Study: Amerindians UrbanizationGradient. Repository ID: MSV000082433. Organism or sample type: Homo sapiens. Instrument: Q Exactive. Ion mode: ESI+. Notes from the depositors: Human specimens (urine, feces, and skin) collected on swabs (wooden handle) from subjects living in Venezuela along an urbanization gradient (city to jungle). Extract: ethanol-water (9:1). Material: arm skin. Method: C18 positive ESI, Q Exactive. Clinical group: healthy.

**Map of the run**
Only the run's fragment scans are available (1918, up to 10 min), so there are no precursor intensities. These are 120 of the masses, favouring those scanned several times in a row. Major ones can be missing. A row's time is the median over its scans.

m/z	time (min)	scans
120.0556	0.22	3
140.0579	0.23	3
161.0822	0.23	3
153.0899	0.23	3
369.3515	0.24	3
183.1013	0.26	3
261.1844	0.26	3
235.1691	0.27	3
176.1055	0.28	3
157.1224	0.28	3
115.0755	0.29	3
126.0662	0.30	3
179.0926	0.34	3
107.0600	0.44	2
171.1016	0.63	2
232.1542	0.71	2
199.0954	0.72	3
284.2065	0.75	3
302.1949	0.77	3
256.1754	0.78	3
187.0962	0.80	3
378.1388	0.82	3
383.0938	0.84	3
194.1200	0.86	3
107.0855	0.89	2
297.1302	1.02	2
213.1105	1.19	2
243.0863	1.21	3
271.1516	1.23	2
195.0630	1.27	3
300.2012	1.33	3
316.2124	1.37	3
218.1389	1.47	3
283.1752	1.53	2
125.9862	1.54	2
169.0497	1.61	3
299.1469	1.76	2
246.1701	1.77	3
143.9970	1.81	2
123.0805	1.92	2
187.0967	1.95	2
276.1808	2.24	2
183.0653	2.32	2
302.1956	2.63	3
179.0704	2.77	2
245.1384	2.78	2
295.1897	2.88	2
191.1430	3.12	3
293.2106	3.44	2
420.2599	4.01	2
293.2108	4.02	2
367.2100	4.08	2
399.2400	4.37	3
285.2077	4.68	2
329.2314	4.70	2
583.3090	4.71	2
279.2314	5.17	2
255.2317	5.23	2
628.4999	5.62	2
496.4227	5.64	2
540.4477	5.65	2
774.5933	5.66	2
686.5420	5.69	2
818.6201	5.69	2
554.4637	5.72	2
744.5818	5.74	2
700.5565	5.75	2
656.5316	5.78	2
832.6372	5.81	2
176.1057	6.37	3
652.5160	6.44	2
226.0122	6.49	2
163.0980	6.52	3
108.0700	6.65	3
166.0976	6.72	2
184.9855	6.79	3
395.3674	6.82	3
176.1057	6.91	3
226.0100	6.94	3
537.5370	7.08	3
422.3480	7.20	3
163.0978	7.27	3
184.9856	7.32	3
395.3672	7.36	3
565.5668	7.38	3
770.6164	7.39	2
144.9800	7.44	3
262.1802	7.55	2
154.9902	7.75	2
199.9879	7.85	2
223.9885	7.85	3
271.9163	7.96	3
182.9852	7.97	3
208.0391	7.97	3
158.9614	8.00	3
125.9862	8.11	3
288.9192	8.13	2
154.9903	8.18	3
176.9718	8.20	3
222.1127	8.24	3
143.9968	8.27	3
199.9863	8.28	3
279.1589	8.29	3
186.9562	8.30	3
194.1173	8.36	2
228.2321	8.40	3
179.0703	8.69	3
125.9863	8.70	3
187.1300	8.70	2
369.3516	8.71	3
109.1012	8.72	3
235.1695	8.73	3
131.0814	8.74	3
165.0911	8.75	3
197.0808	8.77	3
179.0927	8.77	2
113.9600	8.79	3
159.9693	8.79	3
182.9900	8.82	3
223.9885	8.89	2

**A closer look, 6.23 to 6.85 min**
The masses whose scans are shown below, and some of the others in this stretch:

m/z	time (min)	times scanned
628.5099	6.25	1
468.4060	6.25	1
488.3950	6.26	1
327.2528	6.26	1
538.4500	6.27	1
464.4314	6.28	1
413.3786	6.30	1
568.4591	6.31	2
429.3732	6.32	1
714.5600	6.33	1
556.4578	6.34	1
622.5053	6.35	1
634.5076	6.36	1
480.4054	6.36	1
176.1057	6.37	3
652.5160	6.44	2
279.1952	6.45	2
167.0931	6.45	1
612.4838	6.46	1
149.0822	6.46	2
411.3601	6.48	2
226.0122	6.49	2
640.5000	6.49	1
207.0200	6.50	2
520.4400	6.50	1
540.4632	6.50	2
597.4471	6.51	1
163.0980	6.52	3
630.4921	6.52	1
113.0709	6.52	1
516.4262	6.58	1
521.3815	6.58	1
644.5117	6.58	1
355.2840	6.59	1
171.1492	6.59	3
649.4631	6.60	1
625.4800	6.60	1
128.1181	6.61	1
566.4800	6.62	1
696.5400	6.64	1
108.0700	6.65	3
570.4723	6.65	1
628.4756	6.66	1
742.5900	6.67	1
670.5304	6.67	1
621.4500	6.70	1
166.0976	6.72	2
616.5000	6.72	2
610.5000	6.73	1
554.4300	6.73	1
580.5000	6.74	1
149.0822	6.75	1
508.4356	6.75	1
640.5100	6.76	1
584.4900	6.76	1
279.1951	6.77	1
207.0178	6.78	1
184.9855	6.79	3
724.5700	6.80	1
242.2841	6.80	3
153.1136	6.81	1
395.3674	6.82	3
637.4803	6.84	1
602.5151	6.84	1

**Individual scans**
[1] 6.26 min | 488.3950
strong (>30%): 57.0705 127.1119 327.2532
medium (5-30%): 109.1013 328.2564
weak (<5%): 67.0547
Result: Best ion formula, uncertain: C27H54NO6+.
Peaks:
  m/z 57.0705 C4H9+
  m/z 67.0547 C5H7+
  m/z 109.1013 C8H13+
  m/z 127.1119 C8H15O+
  m/z 327.2532 C19H35O4+ (loss of C8H19NO2)

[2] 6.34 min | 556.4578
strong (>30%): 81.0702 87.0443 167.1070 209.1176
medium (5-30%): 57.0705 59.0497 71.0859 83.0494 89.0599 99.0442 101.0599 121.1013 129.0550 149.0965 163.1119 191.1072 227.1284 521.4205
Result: Ion C32H62NO6+, likely [M+NH4]+ of C32H58O6; structure open.
Peaks:
  m/z 57.0705 C4H9+
  m/z 59.0497 C3H7O+
  m/z 71.0859 C5H11+
  m/z 81.0702 C6H9+
  m/z 83.0494 C5H7O+
  m/z 87.0443 C4H7O2+
  m/z 99.0442 C5H7O2+
  m/z 101.0599 C5H9O2+
  m/z 129.0550 C6H9O3+
  m/z 149.0965 C10H13O+
  m/z 163.1119 C11H15O+
  m/z 167.1070 C10H15O2+
  m/z 191.1072 C12H15O2+
  m/z 209.1176 C12H17O3+
  m/z 227.1284 C12H19O4+
  m/z 521.4205 C32H57O5+ (loss of H2O + NH3)

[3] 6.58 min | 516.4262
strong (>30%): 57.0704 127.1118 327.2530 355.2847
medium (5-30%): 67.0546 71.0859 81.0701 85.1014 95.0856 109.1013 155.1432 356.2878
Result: Ion C29H58NO6+, likely [M+NH4]+ of C29H54O6; structure open. Likely class: Glycerolipids.
Peaks:
  m/z 57.0704 C4H9+
  m/z 67.0546 C5H7+
  m/z 71.0859 C5H11+
  m/z 81.0701 C6H9+
  m/z 85.1014 C6H13+
  m/z 95.0856 C7H11+
  m/z 109.1013 C8H13+
  m/z 127.1118 C8H15O+
  m/z 155.1432 C10H19O+
  m/z 327.2530 C19H35O4+ (loss of C10H23NO2)
  m/z 355.2847 C21H39O4+ (loss of C8H19NO2)

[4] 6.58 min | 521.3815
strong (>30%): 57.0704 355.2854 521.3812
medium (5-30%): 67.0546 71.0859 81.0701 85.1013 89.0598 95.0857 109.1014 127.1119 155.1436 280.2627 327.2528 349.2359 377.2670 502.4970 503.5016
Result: Appears at about the same time as scan 3, and together they fit one molecule, C29H54O6, as [M+NH4]+ there and [M+Na]+ here. So this ion is probably C29H54NaO6+.
Peaks:
  m/z 57.0704 C4H9+
  m/z 67.0546 C5H7+
  m/z 71.0859 C5H11+
  m/z 81.0701 C6H9+
  m/z 85.1013 C6H13+
  m/z 95.0857 C7H11+
  m/z 109.1014 C8H13+
  m/z 127.1119 C8H15O+
  m/z 155.1436 C10H19O+
  m/z 327.2528 C19H35O4+ (loss of C10H19NaO2)
  m/z 349.2359 C19H34NaO4+ (loss of C10H20O2)
  m/z 355.2854 C21H39O4+ (loss of C8H15NaO2)
  m/z 377.2670 C21H38NaO4+ (loss of C8H16O2)
  m/z 521.3812 precursor

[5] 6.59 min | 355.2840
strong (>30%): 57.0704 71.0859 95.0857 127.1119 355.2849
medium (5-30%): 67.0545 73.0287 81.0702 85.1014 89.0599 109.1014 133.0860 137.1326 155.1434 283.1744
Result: The ion is C21H39O4+. Likely class: Glycerolipids. May be an in-source fragment.
Peaks:
  m/z 57.0704 C4H9+
  m/z 67.0545 C5H7+
  m/z 71.0859 C5H11+
  m/z 73.0287 C3H5O2+
  m/z 81.0702 C6H9+
  m/z 85.1014 C6H13+
  m/z 95.0857 C7H11+
  m/z 109.1014 C8H13+
  m/z 127.1119 C8H15O+
  m/z 137.1326 C10H17+
  m/z 155.1434 C10H19O+
  m/z 355.2849 precursor

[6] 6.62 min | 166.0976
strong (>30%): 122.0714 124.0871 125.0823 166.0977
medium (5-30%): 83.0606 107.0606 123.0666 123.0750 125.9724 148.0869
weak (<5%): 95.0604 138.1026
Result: Ion C8H12N3O+, likely [M+H]+ of C8H11N3O; structure open.
Ranked candidates for C8H11N3O [M+H]+:
  N-[(2-methylpyrimidin-4-yl)methyl]acetamide, CC(=O)NCc1ccnc(C)n1 (5%)
  CC(=O)Cc1cnc(C)nc1N (in silico) (5%)
  Cc1ncc(CCC=O)c(N)n1 (in silico) (3%)
  none of these (87%)
Peaks:
  m/z 83.0606 C4H7N2+ (loss of C4H5NO)
  m/z 95.0604 C5H7N2+ (loss of C3H5NO)
  m/z 107.0606 C6H7N2+ (loss of C2H5NO)
  m/z 122.0714 C6H8N3+ (loss of C2H4O)
  m/z 124.0871 C6H10N3+ (loss of C2H2O)
  m/z 138.1026 C7H12N3+ (loss of CO)
  m/z 148.0869 C8H10N3+ (loss of H2O)
  m/z 166.0977 precursor

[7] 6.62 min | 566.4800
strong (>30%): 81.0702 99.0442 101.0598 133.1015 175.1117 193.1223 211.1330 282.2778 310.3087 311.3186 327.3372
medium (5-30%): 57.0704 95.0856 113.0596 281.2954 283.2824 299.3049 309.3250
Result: Fragments with one fitting formula: 133.1015 C10H13+, 101.0598 C5H9O2+, 99.0442 C5H7O2+, 95.0856 C7H11+, 81.0702 C6H9+, 57.0704 C4H9+.

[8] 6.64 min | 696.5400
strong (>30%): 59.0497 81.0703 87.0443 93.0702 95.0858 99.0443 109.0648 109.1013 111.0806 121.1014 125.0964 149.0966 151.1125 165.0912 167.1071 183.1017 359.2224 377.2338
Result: Formula candidates: C40H74NO8+, score 0.81. If right, neutral C40H73NO8, [M+H]+. Under C40H74NO8+: fragment formulas: 377.2338 C22H33O5+, 359.2224 C22H31O4+, 183.1017 C10H15O3+, 167.1071 C10H15O2+, 165.0912 C10H13O2+, 151.1125 C10H15O+, 149.0966 C10H13O+, 111.0806 C7H11O+, 109.1013 C8H13+, 109.0648 C7H9O+, 99.0443 C5H7O2+, 95.0858 C7H11+, 93.0702 C7H9+, 87.0443 C4H7O2+, 81.0703 C6H9+, 59.0497 C3H7O+.

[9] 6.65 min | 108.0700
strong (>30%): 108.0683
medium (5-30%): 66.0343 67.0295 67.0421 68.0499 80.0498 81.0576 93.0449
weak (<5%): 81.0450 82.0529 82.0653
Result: Fragments with one fitting formula: 93.0449 C5H5N2+, 81.0450 C4H5N2+, 80.0498 C5H6N+, 68.0499 C4H6N+, 67.0295 C3H3N2+, 66.0343 C4H4N+.

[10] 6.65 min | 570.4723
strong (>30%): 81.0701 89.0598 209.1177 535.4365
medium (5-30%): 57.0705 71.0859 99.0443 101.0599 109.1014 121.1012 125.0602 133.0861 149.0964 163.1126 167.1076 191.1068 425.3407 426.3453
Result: Precursor loses H2O + NH3 to 535.4365. Fragments with one fitting formula: 167.1076 C10H15O2+, 163.1126 C11H15O+, 149.0964 C10H13O+, 133.0861 C6H13O3+, 125.0602 C7H9O2+, 109.1014 C8H13+, 101.0599 C5H9O2+, 99.0443 C5H7O2+, 89.0598 C4H9O2+, 81.0701 C6H9+, 71.0859 C5H11+, 57.0705 C4H9+. Possible markers: 133.0861 (polyethylene glycol unit), 89.0598 (polyethylene glycol unit).

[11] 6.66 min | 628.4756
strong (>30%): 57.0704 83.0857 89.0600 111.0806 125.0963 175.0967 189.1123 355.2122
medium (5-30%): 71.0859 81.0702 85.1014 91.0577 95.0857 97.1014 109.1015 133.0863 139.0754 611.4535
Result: Formula candidates: C35H66NO8+, score 0.25. Fragments with one fitting formula: 133.0863 C6H13O3+, 111.0806 C7H11O+, 109.1015 C8H13+, 97.1014 C7H13+, 95.0857 C7H11+, 89.0600 C4H9O2+, 85.1014 C6H13+, 83.0857 C6H11+, 81.0702 C6H9+, 71.0859 C5H11+, 57.0704 C4H9+. Possible markers: 133.0863 (polyethylene glycol unit), 89.0600 (polyethylene glycol unit).

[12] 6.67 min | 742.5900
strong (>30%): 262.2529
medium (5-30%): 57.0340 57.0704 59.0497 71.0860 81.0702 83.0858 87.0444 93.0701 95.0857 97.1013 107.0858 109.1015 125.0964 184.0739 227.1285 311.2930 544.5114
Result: Formula candidates: C46H81NO4P+, score 0.16. Fragments with one fitting formula: 109.1015 C8H13+, 107.0858 C8H11+, 97.1013 C7H13+, 95.0857 C7H11+, 93.0701 C7H9+, 87.0444 C4H7O2+, 83.0858 C6H11+, 81.0702 C6H9+, 71.0860 C5H11+, 59.0497 C3H7O+, 57.0704 C4H9+, 57.0340 C3H5O+.

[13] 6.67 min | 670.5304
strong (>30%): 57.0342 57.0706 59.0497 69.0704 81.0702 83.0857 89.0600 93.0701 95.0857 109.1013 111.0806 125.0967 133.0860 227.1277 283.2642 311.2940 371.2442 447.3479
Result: Fragments with one fitting formula: 111.0806 C7H11O+, 109.1013 C8H13+, 95.0857 C7H11+, 93.0701 C7H9+, 89.0600 C4H9O2+, 83.0857 C6H11+, 81.0702 C6H9+, 69.0704 C5H9+, 59.0497 C3H7O+, 57.0706 C4H9+, 57.0342 C3H5O+. Possible markers: 89.0600 (polyethylene glycol unit).

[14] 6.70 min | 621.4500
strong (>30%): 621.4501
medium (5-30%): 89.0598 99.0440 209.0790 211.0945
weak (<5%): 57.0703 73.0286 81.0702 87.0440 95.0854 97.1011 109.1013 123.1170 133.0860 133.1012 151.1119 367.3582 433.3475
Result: Ion C38H62NaO5+, likely [M+Na]+ of C38H62O5; structure open. This ion alone may not settle the call.
Peaks:
  m/z 57.0703 C4H9+
  m/z 73.0286 C3H5O2+
  m/z 81.0702 C6H9+
  m/z 87.0440 C4H7O2+
  m/z 95.0854 C7H11+
  m/z 97.1011 C7H13+
  m/z 99.0440 C5H7O2+
  m/z 109.1013 C8H13+
  m/z 123.1170 C9H15+
  m/z 133.1012 C10H13+
  m/z 151.1119 C10H15O+
  m/z 209.0790 C9H14NaO4+
  m/z 211.0945 C9H16NaO4+
  m/z 367.3582 C24H47O2+
  m/z 433.3475 C31H45O+
  m/z 621.4501 precursor

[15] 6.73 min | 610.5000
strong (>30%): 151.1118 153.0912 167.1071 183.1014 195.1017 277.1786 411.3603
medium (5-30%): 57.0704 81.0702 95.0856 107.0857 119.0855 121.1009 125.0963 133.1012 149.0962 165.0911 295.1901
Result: Fragments with one fitting formula: 133.1012 C10H13+, 119.0855 C9H11+, 107.0857 C8H11+, 95.0856 C7H11+, 81.0702 C6H9+, 57.0704 C4H9+.

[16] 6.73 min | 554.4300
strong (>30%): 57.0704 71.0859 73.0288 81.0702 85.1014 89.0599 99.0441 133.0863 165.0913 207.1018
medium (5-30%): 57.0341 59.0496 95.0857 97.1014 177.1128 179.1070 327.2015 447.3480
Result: Fragments with one fitting formula: 133.0863 C6H13O3+, 97.1014 C7H13+, 95.0857 C7H11+, 89.0599 C4H9O2+, 85.1014 C6H13+, 81.0702 C6H9+, 73.0288 C3H5O2+, 71.0859 C5H11+, 59.0496 C3H7O+, 57.0704 C4H9+, 57.0341 C3H5O+. Possible markers: 133.0863 (polyethylene glycol unit), 89.0599 (polyethylene glycol unit).

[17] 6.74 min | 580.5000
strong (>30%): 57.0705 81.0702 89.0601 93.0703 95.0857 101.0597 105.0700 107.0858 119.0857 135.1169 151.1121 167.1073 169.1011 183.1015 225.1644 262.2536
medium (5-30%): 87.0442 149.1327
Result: Fragments with one fitting formula: 169.1011 C13H13+, 151.1121 C10H15O+, 149.1327 C11H17+, 135.1169 C10H15+, 119.0857 C9H11+, 107.0858 C8H11+, 105.0700 C8H9+, 95.0857 C7H11+, 93.0703 C7H9+, 89.0601 C4H9O2+, 87.0442 C4H7O2+, 81.0702 C6H9+, 57.0705 C4H9+. Possible markers: 89.0601 (polyethylene glycol unit).

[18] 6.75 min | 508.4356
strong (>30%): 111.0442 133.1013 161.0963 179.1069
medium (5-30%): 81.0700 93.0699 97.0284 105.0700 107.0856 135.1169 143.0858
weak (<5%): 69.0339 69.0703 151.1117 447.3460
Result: Best ion formula, uncertain: C31H58NO4+.
Peaks:
  m/z 69.0339 C4H5O+
  m/z 69.0703 C5H9+
  m/z 81.0700 C6H9+
  m/z 93.0699 C7H9+
  m/z 97.0284 C5H5O2+
  m/z 105.0700 C8H9+
  m/z 107.0856 C8H11+
  m/z 111.0442 C6H7O2+
  m/z 133.1013 C10H13+
  m/z 135.1169 C10H15+
  m/z 143.0858 C11H11+
  m/z 151.1117 C10H15O+
  m/z 161.0963 C11H13O+
  m/z 179.1069 C11H15O2+

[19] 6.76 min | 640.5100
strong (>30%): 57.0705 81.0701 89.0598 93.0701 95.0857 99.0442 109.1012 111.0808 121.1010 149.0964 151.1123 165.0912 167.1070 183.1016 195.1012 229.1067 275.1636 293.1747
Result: Fragments with one fitting formula: 151.1123 C10H15O+, 149.0964 C10H13O+, 111.0808 C7H11O+, 109.1012 C8H13+, 99.0442 C5H7O2+, 95.0857 C7H11+, 93.0701 C7H9+, 89.0598 C4H9O2+, 81.0701 C6H9+, 57.0705 C4H9+. Possible markers: 89.0598 (polyethylene glycol unit).

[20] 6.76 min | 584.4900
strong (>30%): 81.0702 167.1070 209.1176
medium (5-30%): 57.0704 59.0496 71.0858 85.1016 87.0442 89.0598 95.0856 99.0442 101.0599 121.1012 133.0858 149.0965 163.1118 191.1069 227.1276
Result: Best ion formula, uncertain: C34H66NO6+. This ion alone may not settle the call.
Peaks:
  m/z 57.0704 C4H9+
  m/z 59.0496 C3H7O+
  m/z 71.0858 C5H11+
  m/z 81.0702 C6H9+
  m/z 85.1016 C6H13+
  m/z 87.0442 C4H7O2+
  m/z 95.0856 C7H11+
  m/z 99.0442 C5H7O2+
  m/z 101.0599 C5H9O2+
  m/z 149.0965 C10H13O+
  m/z 163.1118 C11H15O+
  m/z 167.1070 C10H15O2+
  m/z 191.1069 C12H15O2+
  m/z 209.1176 C12H17O3+
  m/z 227.1276 C12H19O4+

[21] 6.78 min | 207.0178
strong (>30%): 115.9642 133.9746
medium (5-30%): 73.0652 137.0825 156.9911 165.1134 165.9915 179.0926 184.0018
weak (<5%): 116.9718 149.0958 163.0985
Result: Reads as inorganic or metal-containing ion. This scan alone may not settle the call.

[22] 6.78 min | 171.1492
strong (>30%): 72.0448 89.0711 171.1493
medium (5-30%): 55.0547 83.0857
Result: Ion C9H19N2O+, likely [M+H]+ of C9H18N2O; structure open.
Ranked candidates for C9H18N2O [M+H]+:
  3-Cyclohexyl-1,1-dimethylurea, CN(C)C(=O)NC1CCCCC1 (28%)
  none of these (72%)
Peaks:
  m/z 55.0547 C4H7+ (loss of C5H12N2O)
  m/z 72.0448 C3H6NO+ (loss of C6H13N)
  m/z 83.0857 C6H11+ (loss of C3H8N2O)
  m/z 89.0711 C3H9N2O+ (loss of C6H10)
  m/z 171.1493 precursor

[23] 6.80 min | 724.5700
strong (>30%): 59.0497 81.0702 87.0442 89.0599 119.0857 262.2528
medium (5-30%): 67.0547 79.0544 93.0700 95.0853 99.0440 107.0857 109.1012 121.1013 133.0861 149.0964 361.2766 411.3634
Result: Tentatively the lipid HexCer 36:3;O2 (C42H77NO8, [M+H]+).
Peaks:
  m/z 59.0497 C3H7O+
  m/z 67.0547 C5H7+
  m/z 79.0544 C6H7+
  m/z 81.0702 C6H9+
  m/z 87.0442 C4H7O2+
  m/z 93.0700 C7H9+
  m/z 95.0853 C7H11+
  m/z 99.0440 C5H7O2+
  m/z 107.0857 C8H11+
  m/z 109.1012 C8H13+
  m/z 119.0857 C9H11+
  m/z 149.0964 C10H13O+
  m/z 262.2528 C18H32N+
  m/z 361.2766 C26H35N+•

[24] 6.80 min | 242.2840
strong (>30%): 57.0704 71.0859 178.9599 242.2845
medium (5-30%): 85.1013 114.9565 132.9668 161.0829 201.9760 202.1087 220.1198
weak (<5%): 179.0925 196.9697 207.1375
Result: The ion is C16H36N+. May be an in-source fragment.

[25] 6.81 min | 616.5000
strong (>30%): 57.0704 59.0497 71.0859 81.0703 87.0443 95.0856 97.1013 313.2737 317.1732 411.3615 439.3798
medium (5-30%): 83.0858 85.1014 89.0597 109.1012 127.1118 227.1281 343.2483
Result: Fragments with one fitting formula: 109.1012 C8H13+, 97.1013 C7H13+, 95.0856 C7H11+, 89.0597 C4H9O2+, 87.0443 C4H7O2+, 85.1014 C6H13+, 83.0858 C6H11+, 81.0703 C6H9+, 71.0859 C5H11+, 59.0497 C3H7O+, 57.0704 C4H9+. Possible markers: 89.0597 (polyethylene glycol unit).

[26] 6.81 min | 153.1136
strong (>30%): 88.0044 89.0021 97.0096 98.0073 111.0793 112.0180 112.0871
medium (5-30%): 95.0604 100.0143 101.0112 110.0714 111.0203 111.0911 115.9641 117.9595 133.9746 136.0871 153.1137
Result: Best ion formula, uncertain: C7H13N4+. Some main peaks are unassigned, so the spectrum may be mixed.

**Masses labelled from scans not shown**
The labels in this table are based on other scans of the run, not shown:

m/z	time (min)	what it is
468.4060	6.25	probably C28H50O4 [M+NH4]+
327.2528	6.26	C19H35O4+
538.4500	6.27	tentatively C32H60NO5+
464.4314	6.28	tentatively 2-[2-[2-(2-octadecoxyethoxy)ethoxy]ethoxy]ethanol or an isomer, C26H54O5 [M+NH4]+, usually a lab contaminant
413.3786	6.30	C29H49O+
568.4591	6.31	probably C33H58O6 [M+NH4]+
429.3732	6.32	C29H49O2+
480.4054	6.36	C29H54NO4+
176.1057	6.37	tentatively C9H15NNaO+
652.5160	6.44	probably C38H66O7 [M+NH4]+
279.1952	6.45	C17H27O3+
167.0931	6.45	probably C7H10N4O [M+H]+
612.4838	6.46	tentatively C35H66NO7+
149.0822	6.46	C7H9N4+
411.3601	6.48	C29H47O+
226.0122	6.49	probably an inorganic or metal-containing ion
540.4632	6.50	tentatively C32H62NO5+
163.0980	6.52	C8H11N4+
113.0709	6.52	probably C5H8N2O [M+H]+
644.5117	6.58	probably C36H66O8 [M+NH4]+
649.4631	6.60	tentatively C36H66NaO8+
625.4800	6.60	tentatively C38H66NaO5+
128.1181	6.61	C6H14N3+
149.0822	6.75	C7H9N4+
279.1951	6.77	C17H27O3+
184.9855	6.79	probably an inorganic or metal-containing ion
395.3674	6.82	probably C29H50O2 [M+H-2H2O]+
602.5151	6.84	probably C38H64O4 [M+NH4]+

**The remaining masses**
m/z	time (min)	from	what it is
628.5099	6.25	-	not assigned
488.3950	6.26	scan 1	tentatively C27H54NO6+
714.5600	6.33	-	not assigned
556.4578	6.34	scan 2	probably C32H58O6 [M+NH4]+
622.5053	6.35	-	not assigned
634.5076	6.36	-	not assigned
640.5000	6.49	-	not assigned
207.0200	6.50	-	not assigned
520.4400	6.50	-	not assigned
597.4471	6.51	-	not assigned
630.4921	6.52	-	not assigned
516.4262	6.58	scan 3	probably C29H54O6 [M+NH4]+
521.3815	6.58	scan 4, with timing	probably [M+Na]+ of the molecule that gives 516.4262 (C29H54O6)
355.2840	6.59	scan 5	C21H39O4+
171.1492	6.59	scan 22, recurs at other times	probably C9H18N2O [M+H]+ (perhaps background, or a peak's tail)
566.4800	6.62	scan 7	not assigned
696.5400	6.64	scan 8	not assigned
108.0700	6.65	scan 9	not assigned
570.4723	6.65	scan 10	not assigned
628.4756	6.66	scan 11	not assigned
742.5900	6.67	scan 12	not assigned
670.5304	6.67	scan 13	not assigned
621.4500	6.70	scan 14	probably C38H62O5 [M+Na]+
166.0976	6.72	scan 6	probably C8H11N3O [M+H]+
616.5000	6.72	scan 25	not assigned
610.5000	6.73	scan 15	not assigned
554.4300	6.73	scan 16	not assigned
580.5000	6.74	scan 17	not assigned
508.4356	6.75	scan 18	tentatively C31H58NO4+
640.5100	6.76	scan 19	not assigned
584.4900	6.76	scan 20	tentatively C34H66NO6+
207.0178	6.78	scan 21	probably an inorganic or metal-containing ion
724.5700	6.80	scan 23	tentatively HexCer 36:3;O2, C42H77NO8 [M+H]+
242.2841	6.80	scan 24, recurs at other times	probably C16H36N+ (perhaps background, or a peak's tail)
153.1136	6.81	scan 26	tentatively C7H13N4+ (the spectrum may be mixed)
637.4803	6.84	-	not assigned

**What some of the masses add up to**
- At 6.58 min, 2 masses probably come from one molecule, C29H54O6: 516.4262 [M+NH4]+ and 521.3815 [M+Na]+.